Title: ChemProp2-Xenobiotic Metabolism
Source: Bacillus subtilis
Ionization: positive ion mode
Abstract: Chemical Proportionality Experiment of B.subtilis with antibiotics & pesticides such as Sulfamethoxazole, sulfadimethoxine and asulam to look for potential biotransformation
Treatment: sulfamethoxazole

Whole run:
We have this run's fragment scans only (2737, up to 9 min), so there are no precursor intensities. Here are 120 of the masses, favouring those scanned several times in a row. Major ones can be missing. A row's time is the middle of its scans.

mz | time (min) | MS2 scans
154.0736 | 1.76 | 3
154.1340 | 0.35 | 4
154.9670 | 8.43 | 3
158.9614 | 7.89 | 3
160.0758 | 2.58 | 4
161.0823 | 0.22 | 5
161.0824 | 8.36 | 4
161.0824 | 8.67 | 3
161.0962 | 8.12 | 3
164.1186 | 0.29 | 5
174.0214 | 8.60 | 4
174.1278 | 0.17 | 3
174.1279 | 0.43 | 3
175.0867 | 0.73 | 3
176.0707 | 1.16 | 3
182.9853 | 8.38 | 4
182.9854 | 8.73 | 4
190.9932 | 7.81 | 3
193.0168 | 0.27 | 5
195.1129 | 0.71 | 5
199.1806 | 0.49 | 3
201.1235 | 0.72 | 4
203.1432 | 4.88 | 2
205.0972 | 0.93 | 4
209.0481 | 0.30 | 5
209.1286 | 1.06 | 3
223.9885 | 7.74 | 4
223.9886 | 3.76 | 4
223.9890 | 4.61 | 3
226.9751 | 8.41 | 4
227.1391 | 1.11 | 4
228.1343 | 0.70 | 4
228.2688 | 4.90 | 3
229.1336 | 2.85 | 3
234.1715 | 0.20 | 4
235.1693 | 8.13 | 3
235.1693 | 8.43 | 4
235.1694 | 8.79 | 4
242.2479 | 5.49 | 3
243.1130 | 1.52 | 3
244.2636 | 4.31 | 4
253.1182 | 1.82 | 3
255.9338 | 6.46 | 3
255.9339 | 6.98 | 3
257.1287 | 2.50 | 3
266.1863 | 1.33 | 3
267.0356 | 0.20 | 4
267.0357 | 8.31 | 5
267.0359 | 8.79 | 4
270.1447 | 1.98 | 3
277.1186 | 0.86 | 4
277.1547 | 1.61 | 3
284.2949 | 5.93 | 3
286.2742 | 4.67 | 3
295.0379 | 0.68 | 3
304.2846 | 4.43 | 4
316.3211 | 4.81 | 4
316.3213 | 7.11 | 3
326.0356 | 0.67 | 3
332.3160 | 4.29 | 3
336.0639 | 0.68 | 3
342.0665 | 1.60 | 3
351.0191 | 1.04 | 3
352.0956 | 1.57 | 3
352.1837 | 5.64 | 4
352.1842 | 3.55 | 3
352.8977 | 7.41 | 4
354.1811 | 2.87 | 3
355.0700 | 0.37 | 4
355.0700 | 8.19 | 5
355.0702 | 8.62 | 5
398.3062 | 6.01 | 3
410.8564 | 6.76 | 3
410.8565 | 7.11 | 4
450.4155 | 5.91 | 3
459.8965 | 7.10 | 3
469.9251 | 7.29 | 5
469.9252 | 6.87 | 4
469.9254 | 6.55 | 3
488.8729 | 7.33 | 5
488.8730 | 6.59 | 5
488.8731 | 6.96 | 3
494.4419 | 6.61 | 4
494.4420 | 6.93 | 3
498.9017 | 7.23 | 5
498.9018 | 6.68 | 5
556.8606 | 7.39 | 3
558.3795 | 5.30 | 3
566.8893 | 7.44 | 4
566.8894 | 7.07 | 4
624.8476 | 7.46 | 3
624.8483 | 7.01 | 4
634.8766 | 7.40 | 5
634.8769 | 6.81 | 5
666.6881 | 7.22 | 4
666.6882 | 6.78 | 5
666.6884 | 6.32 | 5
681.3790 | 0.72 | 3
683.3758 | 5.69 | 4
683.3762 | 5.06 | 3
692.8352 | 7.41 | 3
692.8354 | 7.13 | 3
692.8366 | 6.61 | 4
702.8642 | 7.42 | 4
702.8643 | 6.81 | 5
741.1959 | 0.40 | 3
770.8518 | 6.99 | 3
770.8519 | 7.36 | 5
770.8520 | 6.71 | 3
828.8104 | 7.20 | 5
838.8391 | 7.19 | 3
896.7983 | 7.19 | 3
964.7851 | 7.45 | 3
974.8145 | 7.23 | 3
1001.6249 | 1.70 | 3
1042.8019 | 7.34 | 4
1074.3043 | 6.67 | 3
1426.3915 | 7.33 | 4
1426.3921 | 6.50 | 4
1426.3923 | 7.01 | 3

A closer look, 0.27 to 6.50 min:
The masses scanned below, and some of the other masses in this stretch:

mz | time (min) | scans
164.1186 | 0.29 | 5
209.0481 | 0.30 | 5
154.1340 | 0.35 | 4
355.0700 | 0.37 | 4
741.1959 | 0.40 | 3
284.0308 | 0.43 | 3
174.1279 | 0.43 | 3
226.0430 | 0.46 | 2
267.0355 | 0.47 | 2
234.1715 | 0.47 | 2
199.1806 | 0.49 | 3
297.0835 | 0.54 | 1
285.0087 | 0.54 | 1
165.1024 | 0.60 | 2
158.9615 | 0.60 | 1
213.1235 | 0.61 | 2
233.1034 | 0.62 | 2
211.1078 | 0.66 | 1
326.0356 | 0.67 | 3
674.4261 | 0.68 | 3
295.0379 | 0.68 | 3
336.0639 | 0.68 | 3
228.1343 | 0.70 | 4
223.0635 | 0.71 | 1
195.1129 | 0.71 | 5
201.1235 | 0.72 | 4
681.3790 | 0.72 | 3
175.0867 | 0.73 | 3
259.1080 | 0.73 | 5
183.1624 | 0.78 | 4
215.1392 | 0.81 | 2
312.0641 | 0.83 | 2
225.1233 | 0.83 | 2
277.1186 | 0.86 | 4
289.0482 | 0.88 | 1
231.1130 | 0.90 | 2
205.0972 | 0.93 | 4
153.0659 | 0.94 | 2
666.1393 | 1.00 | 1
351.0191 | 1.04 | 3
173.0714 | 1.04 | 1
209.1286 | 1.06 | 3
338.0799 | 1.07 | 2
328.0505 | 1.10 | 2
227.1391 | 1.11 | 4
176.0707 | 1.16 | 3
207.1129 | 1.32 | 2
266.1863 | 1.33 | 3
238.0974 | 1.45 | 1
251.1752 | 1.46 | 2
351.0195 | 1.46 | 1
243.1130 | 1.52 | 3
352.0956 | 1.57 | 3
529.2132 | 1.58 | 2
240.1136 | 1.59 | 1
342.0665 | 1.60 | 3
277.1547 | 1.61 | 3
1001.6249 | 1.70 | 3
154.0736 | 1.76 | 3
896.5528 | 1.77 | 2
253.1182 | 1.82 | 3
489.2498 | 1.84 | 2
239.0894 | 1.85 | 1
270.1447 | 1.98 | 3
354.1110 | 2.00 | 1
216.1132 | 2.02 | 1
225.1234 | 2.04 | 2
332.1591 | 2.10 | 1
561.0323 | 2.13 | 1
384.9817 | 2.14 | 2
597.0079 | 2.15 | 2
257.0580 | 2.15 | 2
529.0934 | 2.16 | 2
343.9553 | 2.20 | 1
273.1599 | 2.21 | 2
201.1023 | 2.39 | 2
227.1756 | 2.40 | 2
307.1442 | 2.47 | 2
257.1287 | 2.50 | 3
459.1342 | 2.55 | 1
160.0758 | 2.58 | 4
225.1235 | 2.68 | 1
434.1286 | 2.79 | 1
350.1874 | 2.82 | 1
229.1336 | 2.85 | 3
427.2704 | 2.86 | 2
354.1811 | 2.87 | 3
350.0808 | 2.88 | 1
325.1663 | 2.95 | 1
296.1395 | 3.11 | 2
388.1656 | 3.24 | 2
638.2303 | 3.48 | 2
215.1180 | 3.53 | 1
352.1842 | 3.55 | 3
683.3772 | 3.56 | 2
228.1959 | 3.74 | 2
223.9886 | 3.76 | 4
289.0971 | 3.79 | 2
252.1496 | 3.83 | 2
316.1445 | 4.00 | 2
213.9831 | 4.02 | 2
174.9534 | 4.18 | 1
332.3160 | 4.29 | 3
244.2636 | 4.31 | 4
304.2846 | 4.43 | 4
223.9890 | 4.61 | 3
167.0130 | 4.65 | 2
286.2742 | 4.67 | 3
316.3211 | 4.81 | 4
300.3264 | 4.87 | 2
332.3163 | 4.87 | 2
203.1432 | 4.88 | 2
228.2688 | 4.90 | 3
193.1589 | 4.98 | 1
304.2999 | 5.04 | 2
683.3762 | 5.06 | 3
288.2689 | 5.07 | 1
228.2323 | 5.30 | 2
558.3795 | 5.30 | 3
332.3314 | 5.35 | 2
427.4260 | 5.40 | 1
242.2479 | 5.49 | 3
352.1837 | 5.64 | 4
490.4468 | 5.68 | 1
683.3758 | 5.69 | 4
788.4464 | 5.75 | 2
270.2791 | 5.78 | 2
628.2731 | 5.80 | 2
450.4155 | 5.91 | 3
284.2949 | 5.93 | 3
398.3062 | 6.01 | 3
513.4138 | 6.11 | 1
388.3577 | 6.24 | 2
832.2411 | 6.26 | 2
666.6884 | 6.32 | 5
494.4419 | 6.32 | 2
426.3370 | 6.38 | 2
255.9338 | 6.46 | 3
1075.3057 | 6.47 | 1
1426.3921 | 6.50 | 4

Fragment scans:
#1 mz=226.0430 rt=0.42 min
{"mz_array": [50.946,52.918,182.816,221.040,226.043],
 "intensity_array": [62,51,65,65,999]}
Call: Likely inorganic or metal-containing ion. (p = 0.65)

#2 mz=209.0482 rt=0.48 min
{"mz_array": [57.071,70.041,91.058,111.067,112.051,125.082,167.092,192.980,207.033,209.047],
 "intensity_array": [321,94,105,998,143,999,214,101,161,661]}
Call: Likely siloxane background ion. A better scan would help confirm this. (p = 0.93)

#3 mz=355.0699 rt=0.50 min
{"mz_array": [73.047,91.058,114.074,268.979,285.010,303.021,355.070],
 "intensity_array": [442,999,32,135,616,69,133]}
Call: Likely siloxane background ion. (p = 0.95)

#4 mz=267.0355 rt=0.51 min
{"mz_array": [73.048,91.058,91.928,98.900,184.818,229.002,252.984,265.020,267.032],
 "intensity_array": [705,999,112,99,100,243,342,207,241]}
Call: Likely iron adduct ion: FeC8H19O4S+. A better scan would help confirm this. (p = 0.79)

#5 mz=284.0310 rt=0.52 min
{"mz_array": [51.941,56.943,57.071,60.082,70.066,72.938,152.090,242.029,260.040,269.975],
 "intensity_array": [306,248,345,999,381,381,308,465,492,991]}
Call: By mass alone: 70.066 C4H8N+. Commonly read as 70.066 (proline immonium), though other structures fit. No confident formula. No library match.

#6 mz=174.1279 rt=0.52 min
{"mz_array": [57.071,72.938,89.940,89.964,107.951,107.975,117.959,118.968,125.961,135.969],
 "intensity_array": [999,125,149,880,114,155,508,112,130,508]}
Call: Tentative composition C12H16N+. Much of the strong signal is not assigned to this ion.

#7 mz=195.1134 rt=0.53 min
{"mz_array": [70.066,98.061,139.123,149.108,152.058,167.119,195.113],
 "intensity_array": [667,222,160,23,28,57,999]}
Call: [M+H]+ of C10H14N2O2; probably O=C1C2CCCN2C(=O)C2CCCN12 or a near isomer. (p = 0.75)

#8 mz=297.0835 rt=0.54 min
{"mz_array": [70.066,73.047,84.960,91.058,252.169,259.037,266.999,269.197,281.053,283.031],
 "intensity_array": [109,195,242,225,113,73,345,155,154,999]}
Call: Likely iron adduct ion: FeC10H25O4S+. (p = 0.68)

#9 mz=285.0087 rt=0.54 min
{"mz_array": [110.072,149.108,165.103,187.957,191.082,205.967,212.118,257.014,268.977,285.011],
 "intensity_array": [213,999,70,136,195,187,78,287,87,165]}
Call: Neutral losses: CO to 257.014. No confident formula. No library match.

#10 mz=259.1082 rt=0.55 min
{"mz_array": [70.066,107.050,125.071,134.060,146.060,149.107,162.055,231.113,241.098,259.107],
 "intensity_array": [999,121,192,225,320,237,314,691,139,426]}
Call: Neutral losses: H2O to 241.098, CO to 231.113. Fragment formulas: 231.113 C13H15N2O2+, 162.055 C9H8NO2+, 146.060 C9H8NO+, 134.060 C8H8NO+, 125.071 C6H9N2O+, 70.066 C4H8N+. Ion C14H15N2O3+, likely [M+H]+ of C14H14N2O3; structure open. (p = 0.78).
Chance of each structure for C14H14N2O3 [M+H]+:
O=C1NC(=Cc2ccc(O)cc2)C(=O)N2CCCC12 (in silico): 0.13
O=C1C(=Cc2ccccc2)NC(=O)C2(O)CCCN12: 0.03
none of these: 0.84

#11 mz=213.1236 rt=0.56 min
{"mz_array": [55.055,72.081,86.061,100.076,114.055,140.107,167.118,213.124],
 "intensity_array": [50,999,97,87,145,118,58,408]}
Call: Ion C10H17N2O3+, likely [M+H]+ of C10H16N2O3; structure open. (p = 0.76).
Chance of each structure for C10H16N2O3 [M+H]+:
CC(C)C1NC(=O)C2C(O)CCN2C1=O: 0.18
staphyloamide B, CC(C)C1NC(=O)C2(O)CCCN2C1=O: 0.11
CC(C)C1NC(=O)C2CC(O)CN2C1=O: 0.10
none of these: 0.61

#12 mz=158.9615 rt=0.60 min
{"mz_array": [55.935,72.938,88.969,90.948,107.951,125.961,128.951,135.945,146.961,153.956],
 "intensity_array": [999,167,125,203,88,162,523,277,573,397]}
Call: Likely salt cluster ion. (p = 0.80)

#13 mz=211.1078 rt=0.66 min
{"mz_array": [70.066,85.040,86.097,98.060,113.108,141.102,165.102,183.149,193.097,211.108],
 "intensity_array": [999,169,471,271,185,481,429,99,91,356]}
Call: Neutral losses: CH2O2 to 165.102. Tentatively Pelopurin A, O=C1C2CCCN2C(=O)C2(O)CCCN12 or a related isomer (C10H14N2O3, [M+H]+). (p = 0.50). Class: Carboxylic acids and derivatives.
Chance of each structure for C10H14N2O3 [M+H]+:
Pelopurin A, O=C1C2CCCN2C(=O)C2(O)CCCN12: 0.30
CC1=C(C)C(=O)N2CCCC2N(O)C1=O: 0.03
C=CCC1C(=O)N2CCCC2C(=O)N1O: 0.03
none of these: 0.64

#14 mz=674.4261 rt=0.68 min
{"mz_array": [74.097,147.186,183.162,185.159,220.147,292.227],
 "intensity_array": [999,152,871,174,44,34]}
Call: By mass alone: 74.097 C4H12N+. Ranked ion formulas (unconfirmed): C38H60NO9+, score 0.44. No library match.

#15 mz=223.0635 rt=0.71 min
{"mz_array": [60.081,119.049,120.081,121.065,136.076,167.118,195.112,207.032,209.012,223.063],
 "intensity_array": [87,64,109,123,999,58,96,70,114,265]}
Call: By mass alone: 136.076 C8H10NO+, 121.065 C8H9O+, 120.081 C8H10N+. Commonly read as 136.076 (tyrosine immonium), though other structures fit. No confident formula. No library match.

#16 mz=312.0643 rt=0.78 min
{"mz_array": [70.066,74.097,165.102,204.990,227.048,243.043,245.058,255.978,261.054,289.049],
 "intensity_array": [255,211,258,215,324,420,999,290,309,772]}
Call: By mass alone: 165.102 C9H13N2O+, 74.097 C4H12N+. No confident formula. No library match.

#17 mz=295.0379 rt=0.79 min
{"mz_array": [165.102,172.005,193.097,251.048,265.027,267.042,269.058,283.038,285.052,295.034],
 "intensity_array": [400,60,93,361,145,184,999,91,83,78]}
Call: Neutral losses: CO to 267.042, CH2O to 265.027, CO2 to 251.048. No confident formula. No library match.

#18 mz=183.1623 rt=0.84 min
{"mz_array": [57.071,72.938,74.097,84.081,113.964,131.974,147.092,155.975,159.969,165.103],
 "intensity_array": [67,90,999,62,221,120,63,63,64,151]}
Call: By mass alone: 84.081 C5H10N+. No confident formula. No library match.

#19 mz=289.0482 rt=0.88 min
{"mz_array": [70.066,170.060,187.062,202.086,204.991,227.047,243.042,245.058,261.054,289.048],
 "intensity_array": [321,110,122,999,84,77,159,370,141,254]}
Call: Neutral losses: CO to 261.054, CO2 to 245.058, CH2O2 to 243.042. No confident formula. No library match.

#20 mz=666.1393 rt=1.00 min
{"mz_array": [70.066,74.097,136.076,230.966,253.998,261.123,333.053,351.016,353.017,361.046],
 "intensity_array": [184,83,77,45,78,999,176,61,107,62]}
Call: By mass alone: 136.076 C8H10NO+, 70.066 C4H8N+. Commonly read as 70.066 (proline immonium), though other structures fit. No confident formula. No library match.

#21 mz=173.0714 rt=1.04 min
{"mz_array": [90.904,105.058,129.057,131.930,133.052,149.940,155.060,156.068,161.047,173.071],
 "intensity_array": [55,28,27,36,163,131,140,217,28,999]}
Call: Neutral losses: H2O to 155.060. Ion C10H9N2O+, likely [M+H]+ of C10H8N2O; structure open. (p = 0.86).
Chance of each structure for C10H8N2O [M+H]+:
4-quinolylaldoxime, ON=Cc1ccnc2ccccc12: 0.18
1-oxido-2-phenylpyrazin-1-ium, [O-][n+]1ccncc1-c1ccccc1: 0.18
1-oxido-3-phenylpyrazin-1-ium, [O-][n+]1ccnc(-c2ccccc2)c1: 0.03
none of these: 0.61

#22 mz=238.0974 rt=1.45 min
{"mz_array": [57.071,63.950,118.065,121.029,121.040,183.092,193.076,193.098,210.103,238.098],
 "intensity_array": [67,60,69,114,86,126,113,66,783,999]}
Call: Neutral losses: CO to 210.103, CH3NO to 193.076. Peaks explained: 210.103 C13H12N3+, 193.076 C13H9N2+, 183.092 C12H11N2+, 121.040 C6H5N2O+, 118.065 C8H8N+. Tentative composition C14H12N3O+. (p = 0.65)

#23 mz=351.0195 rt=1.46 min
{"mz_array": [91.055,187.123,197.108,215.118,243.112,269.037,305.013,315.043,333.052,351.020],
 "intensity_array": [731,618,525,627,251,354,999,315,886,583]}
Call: Neutral losses: HCl to 315.043, CH2O2 to 305.013. By mass alone: 91.055 C7H7+. Commonly read as 91.055 (benzyl or tropylium), though other structures fit. No confident formula. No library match.

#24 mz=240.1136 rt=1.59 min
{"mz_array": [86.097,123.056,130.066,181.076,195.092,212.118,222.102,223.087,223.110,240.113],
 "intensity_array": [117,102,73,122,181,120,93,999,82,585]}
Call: Neutral losses: NH3 to 223.087, CO to 212.118, CH3NO to 195.092. Ion C14H14N3O+, likely [M+H]+ of C14H13N3O; structure open. (p = 0.78).
Chance of each structure for C14H13N3O [M+H]+:
NC(=O)CCc1nccc2c1[nH]c1ccccc12 (in silico): 0.18
none of these: 0.82

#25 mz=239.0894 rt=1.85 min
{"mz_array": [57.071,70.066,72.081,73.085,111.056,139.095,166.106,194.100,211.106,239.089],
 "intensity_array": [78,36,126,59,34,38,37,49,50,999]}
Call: No confident formula. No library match.

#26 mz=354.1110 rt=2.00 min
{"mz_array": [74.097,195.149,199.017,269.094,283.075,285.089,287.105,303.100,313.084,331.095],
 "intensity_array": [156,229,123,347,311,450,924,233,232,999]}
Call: By mass alone: 74.097 C4H12N+. No confident formula. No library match.

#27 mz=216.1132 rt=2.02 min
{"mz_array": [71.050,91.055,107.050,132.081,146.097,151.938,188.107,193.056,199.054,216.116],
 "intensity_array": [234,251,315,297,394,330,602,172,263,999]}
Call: By mass alone: 146.097 C10H12N+, 132.081 C9H10N+, 107.050 C7H7O+, 91.055 C7H7+. Commonly read as 91.055 (benzyl or tropylium), though other structures fit. No confident formula. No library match.

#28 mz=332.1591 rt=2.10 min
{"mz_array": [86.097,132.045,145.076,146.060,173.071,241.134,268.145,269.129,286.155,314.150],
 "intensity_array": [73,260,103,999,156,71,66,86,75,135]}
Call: By mass alone: 145.076 C9H9N2+, 86.097 C5H12N+. No confident formula. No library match.

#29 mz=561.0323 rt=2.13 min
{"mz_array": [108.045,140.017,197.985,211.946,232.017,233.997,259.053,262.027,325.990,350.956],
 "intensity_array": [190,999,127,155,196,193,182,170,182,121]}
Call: By mass alone: 108.045 C6H6NO+. No confident formula. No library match.

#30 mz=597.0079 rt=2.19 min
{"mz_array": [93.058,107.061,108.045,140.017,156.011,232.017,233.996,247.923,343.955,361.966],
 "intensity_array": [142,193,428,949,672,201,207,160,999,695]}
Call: By mass alone: 108.045 C6H6NO+, 107.061 C6H7N2+. No confident formula. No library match.

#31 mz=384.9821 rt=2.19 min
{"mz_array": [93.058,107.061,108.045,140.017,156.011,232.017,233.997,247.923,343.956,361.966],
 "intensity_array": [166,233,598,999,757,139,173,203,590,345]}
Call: By mass alone: 108.045 C6H6NO+, 107.061 C6H7N2+. No confident formula. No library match.

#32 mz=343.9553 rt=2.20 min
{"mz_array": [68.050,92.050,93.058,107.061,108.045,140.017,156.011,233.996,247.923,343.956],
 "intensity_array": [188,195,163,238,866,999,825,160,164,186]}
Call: By mass alone: 108.045 C6H6NO+, 107.061 C6H7N2+, 92.050 C6H6N+. No confident formula. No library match.

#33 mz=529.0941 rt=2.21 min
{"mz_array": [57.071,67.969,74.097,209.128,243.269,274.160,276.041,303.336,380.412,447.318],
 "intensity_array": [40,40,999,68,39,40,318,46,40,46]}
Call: Ion C20H22N6NaO6S2+, likely [2M+Na]+ of C10H11N3O3S; structure open. Another ion of the same compound would help confirm this. (p = 0.79)

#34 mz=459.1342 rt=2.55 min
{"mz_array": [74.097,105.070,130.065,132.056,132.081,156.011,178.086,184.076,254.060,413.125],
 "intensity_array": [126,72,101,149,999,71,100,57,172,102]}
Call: By mass alone: 132.081 C9H10N+, 132.056 C7H6N3+, 130.065 C9H8N+, 105.070 C8H9+, 74.097 C4H12N+. No confident formula. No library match.

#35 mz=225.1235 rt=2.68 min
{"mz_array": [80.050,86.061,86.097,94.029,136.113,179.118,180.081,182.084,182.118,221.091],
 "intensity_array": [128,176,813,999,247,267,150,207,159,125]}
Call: Neutral losses: HNCO to 182.118, CH2O2 to 179.118. Peaks explained: 179.118 C10H15N2O+, 136.113 C9H14N+, 94.029 C5H4NO+, 86.097 C5H12N+. Ion C11H17N2O3+, likely [M+H]+ of C11H16N2O3; structure open. (p = 0.81).
Chance of each structure for C11H16N2O3 [M+H]+:
3-methyl-2-(1H-pyrrole-2-carbonylamino)pentanoic acid, CCC(C)C(NC(=O)c1ccc[nH]1)C(=O)O: 0.17
none of these: 0.83

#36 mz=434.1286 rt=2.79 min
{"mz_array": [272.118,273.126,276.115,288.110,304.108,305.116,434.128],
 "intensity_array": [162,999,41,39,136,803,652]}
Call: No confident formula. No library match.

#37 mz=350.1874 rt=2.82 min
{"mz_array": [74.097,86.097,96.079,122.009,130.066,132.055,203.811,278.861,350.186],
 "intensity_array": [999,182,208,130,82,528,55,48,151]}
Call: By mass alone: 130.066 C9H8N+, 86.097 C5H12N+. Commonly read as 86.097 (leucine or isoleucine immonium), though other structures fit. No confident formula. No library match.

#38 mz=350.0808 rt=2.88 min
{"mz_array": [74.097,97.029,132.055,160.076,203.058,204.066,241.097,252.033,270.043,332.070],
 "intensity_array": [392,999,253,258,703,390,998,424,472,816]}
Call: Neutral losses: H2O to 332.070. By mass alone: 160.076 C10H10NO+, 97.029 C5H5O2+. Ranked ion formulas (unconfirmed): C15H16N3O5S+, score 0.85. The first would be C15H15N3O5S as [M+H]+. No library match.

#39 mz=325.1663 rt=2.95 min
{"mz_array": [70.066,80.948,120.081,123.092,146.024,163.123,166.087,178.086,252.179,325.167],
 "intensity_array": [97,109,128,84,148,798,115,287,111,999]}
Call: Assigned ions: 178.086 C10H12NO2+, 163.123 C10H15N2+, 120.081 C8H10N+. Tentative composition C18H21N4O2+. (p = 0.65)

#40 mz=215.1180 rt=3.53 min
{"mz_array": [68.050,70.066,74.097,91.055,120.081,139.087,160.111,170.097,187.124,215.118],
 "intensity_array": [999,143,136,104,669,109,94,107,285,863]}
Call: Neutral losses: CO to 187.124, CH3NO to 170.097. Peaks explained: 120.081 C8H10N+, 68.050 C4H6N+. Tentative composition C13H15N2O+. (p = 0.86)

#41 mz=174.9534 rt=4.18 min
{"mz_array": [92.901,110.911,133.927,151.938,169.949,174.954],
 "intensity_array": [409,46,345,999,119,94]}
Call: Likely inorganic or metal-containing ion. (p = 0.80)

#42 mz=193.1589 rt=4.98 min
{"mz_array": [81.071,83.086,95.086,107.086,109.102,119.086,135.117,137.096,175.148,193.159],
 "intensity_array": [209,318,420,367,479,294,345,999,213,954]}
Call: Neutral losses: H2O to 175.148, C4H8 to 137.096. Assigned product ions: 137.096 C9H13O+, 109.102 C8H13+, 107.086 C8H11+, 95.086 C7H11+. Ion C13H21O+, likely [M+H]+ of C13H20O; structure open. (p = 0.80).
Chance of each structure for C13H20O [M+H]+:
beta-ionone, CC(=O)C=CC1=C(C)CCCC1(C)C: 0.29
2-methyl-3-(2,6,6-trimethylcyclohex-2-en-1-yl)prop-2-enal, CC(C=O)=CC1C(C)=CCCC1(C)C: 0.04
3a,6-dimethyl-6a-propan-2-yl-3,4-dihydro-1H-pentalen-2-one, CC1=CCC2(C)CC(=O)CC12C(C)C: 0.04
CC(C)=C1CCC2(C)CC(=O)CC12C: 0.03
none of these: 0.60

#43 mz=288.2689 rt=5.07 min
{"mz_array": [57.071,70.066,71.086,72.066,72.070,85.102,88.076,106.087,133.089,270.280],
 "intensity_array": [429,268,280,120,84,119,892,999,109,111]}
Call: By mass alone: 88.076 C4H10NO+, 85.102 C6H13+. No confident formula. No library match.

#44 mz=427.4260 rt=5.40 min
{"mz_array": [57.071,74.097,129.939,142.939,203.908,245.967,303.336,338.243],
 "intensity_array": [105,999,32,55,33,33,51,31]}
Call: By mass alone: 74.097 C4H12N+. Ranked ion formulas (unconfirmed): C26H55N2O2+, score 0.38. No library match.

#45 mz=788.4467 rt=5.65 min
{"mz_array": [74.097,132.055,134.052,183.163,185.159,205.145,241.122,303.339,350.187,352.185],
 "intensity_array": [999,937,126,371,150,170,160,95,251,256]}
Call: No confident formula. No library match.

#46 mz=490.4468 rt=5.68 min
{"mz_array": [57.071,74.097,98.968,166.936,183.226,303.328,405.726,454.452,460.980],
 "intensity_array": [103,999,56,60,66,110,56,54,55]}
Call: Assigned ions: 74.097 C4H12N+, 57.071 C4H9+. Tentative composition C28H60NO5+. (p = 0.51)

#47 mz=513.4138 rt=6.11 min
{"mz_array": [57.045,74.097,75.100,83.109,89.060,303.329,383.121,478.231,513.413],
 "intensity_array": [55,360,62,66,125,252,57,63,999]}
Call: Tentative composition C28H58NaO6+. Another ion of the same compound would help confirm this.

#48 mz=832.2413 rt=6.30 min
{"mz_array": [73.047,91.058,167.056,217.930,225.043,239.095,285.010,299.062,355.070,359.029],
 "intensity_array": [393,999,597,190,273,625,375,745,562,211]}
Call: Likely siloxane background ion. (p = 0.95)

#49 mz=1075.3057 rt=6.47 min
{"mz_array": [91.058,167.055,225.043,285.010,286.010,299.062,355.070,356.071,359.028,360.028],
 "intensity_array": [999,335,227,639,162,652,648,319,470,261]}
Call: Likely siloxane background ion. (p = 0.95)

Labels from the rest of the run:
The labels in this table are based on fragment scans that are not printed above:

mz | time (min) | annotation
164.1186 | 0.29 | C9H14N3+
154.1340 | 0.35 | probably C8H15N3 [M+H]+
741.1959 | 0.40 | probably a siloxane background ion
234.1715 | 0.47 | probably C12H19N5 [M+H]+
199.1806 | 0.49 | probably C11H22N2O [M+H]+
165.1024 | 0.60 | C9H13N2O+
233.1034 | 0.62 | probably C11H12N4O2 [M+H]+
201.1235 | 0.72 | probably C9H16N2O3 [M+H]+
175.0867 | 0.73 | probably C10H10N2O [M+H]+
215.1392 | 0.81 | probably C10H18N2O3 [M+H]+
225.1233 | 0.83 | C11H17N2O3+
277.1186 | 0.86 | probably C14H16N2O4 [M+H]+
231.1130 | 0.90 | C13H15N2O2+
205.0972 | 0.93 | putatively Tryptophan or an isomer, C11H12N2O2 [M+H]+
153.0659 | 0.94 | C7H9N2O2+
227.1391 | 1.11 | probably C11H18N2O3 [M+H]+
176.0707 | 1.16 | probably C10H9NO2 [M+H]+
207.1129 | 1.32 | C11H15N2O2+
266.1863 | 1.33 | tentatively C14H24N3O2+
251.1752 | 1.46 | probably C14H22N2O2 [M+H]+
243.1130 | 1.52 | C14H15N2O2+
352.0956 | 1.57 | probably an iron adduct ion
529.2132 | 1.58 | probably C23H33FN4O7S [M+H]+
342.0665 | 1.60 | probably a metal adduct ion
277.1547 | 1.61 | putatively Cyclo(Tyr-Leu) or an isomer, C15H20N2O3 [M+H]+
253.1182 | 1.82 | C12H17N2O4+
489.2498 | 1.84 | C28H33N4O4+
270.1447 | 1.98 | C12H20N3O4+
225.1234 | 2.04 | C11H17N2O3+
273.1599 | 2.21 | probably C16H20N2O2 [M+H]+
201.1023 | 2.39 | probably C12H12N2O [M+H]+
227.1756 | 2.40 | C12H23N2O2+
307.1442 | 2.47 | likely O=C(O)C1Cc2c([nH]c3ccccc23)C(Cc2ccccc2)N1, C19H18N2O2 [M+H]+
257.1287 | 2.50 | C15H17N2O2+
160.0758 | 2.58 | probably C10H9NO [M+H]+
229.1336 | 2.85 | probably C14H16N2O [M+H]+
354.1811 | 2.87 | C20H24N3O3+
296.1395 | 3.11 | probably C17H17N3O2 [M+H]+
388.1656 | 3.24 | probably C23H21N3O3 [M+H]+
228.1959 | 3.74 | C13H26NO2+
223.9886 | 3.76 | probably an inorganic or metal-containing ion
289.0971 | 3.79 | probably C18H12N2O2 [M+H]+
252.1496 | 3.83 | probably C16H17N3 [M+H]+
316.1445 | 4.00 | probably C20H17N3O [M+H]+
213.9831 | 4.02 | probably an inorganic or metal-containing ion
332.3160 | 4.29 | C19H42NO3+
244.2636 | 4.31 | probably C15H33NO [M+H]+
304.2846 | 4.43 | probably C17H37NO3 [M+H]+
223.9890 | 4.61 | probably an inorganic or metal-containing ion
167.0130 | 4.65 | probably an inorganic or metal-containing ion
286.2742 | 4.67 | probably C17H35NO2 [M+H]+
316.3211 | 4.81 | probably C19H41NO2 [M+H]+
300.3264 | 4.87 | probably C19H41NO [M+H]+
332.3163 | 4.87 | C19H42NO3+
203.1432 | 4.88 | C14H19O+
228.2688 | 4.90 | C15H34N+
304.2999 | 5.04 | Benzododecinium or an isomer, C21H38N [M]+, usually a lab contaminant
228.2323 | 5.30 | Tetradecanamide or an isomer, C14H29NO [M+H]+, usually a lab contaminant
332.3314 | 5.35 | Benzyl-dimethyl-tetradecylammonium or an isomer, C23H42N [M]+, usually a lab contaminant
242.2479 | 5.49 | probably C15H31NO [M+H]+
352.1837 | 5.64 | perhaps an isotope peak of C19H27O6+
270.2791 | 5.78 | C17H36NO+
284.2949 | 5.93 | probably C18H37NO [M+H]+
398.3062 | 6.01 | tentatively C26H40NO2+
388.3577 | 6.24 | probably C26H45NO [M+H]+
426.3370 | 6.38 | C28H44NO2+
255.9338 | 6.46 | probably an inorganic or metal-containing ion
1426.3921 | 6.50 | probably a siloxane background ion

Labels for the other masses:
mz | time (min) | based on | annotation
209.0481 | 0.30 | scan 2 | probably a siloxane background ion
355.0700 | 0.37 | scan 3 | probably a siloxane background ion
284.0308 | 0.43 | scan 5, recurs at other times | not assigned (perhaps background, or a peak's tail)
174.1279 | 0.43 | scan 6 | tentatively C12H16N+ (the spectrum may be mixed)
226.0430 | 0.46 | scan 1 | probably an inorganic or metal-containing ion
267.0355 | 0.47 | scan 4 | probably an iron adduct ion
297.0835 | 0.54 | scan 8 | probably an iron adduct ion
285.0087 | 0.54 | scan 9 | not assigned
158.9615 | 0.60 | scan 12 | probably a salt cluster ion
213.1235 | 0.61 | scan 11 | probably C10H16N2O3 [M+H]+
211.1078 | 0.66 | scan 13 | tentatively Pelopurin A or an isomer, C10H14N2O3 [M+H]+
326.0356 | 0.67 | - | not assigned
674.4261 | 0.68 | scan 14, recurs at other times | not assigned (perhaps background, or a peak's tail)
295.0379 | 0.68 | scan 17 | not assigned
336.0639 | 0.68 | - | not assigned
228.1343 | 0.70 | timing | probably [M+NH4]+ of the molecule that gives 211.1078 (tentatively Pelopurin A or an isomer)
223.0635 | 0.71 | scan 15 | not assigned
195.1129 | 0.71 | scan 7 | likely O=C1C2CCCN2C(=O)C2CCCN12 or an isomer, C10H14N2O2 [M+H]+
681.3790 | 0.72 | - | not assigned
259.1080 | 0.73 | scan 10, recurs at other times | probably C14H14N2O3 [M+H]+ (perhaps background, or a peak's tail)
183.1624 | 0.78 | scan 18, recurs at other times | not assigned (perhaps background, or a peak's tail)
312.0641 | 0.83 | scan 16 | not assigned
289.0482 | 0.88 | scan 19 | not assigned
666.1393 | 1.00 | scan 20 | not assigned
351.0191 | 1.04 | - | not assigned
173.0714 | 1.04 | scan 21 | probably C10H8N2O [M+H]+
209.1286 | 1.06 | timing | probably [M+H-H2O]+ of the molecule that gives 227.1391 (C11H18N2O3)
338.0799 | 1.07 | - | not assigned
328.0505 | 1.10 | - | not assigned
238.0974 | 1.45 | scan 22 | tentatively C14H12N3O+
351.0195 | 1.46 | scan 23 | not assigned
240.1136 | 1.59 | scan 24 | probably C14H13N3O [M+H]+
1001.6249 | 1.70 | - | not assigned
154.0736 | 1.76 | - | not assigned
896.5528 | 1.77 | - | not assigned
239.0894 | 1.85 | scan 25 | not assigned
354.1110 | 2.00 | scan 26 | not assigned
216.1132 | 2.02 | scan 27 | not assigned
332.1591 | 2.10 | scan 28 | not assigned
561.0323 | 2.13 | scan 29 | not assigned
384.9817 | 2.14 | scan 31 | not assigned
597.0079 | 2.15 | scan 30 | not assigned
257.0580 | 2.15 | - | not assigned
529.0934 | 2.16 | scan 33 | probably C10H11N3O3S [2M+Na]+
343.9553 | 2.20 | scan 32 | not assigned
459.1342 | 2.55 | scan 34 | not assigned
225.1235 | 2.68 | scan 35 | probably C11H16N2O3 [M+H]+
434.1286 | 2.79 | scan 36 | not assigned
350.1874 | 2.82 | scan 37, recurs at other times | not assigned (perhaps background, or a peak's tail)
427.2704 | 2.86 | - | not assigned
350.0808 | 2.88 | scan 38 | not assigned
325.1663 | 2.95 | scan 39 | tentatively C18H21N4O2+
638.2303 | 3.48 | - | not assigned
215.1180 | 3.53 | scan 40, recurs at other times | tentatively C13H15N2O+ (perhaps background, or a peak's tail)
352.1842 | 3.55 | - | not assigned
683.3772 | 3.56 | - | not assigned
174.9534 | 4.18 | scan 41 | probably an inorganic or metal-containing ion
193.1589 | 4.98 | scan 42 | probably C13H20O [M+H]+
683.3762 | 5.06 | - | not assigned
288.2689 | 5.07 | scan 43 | not assigned
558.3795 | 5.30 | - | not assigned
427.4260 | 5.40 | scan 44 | not assigned
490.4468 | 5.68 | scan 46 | tentatively C28H60NO5+
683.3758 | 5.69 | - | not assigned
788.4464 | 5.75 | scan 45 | not assigned
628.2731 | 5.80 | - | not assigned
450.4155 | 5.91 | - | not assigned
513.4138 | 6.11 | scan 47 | tentatively C28H58NaO6+
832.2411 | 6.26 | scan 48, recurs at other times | probably a siloxane background ion (perhaps background, or a peak's tail)
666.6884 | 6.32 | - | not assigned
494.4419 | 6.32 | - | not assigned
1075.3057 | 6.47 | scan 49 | probably a siloxane background ion

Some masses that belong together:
- At 0.66 min, 2 masses probably come from one molecule, tentatively Pelopurin A or an isomer (C10H14N2O3): 211.1078 [M+H]+ and 228.1343 [M+NH4]+.
- At 1.11 min, 2 masses probably come from one molecule, C11H18N2O3: 227.1391 [M+H]+ and 209.1286 [M+H-H2O]+.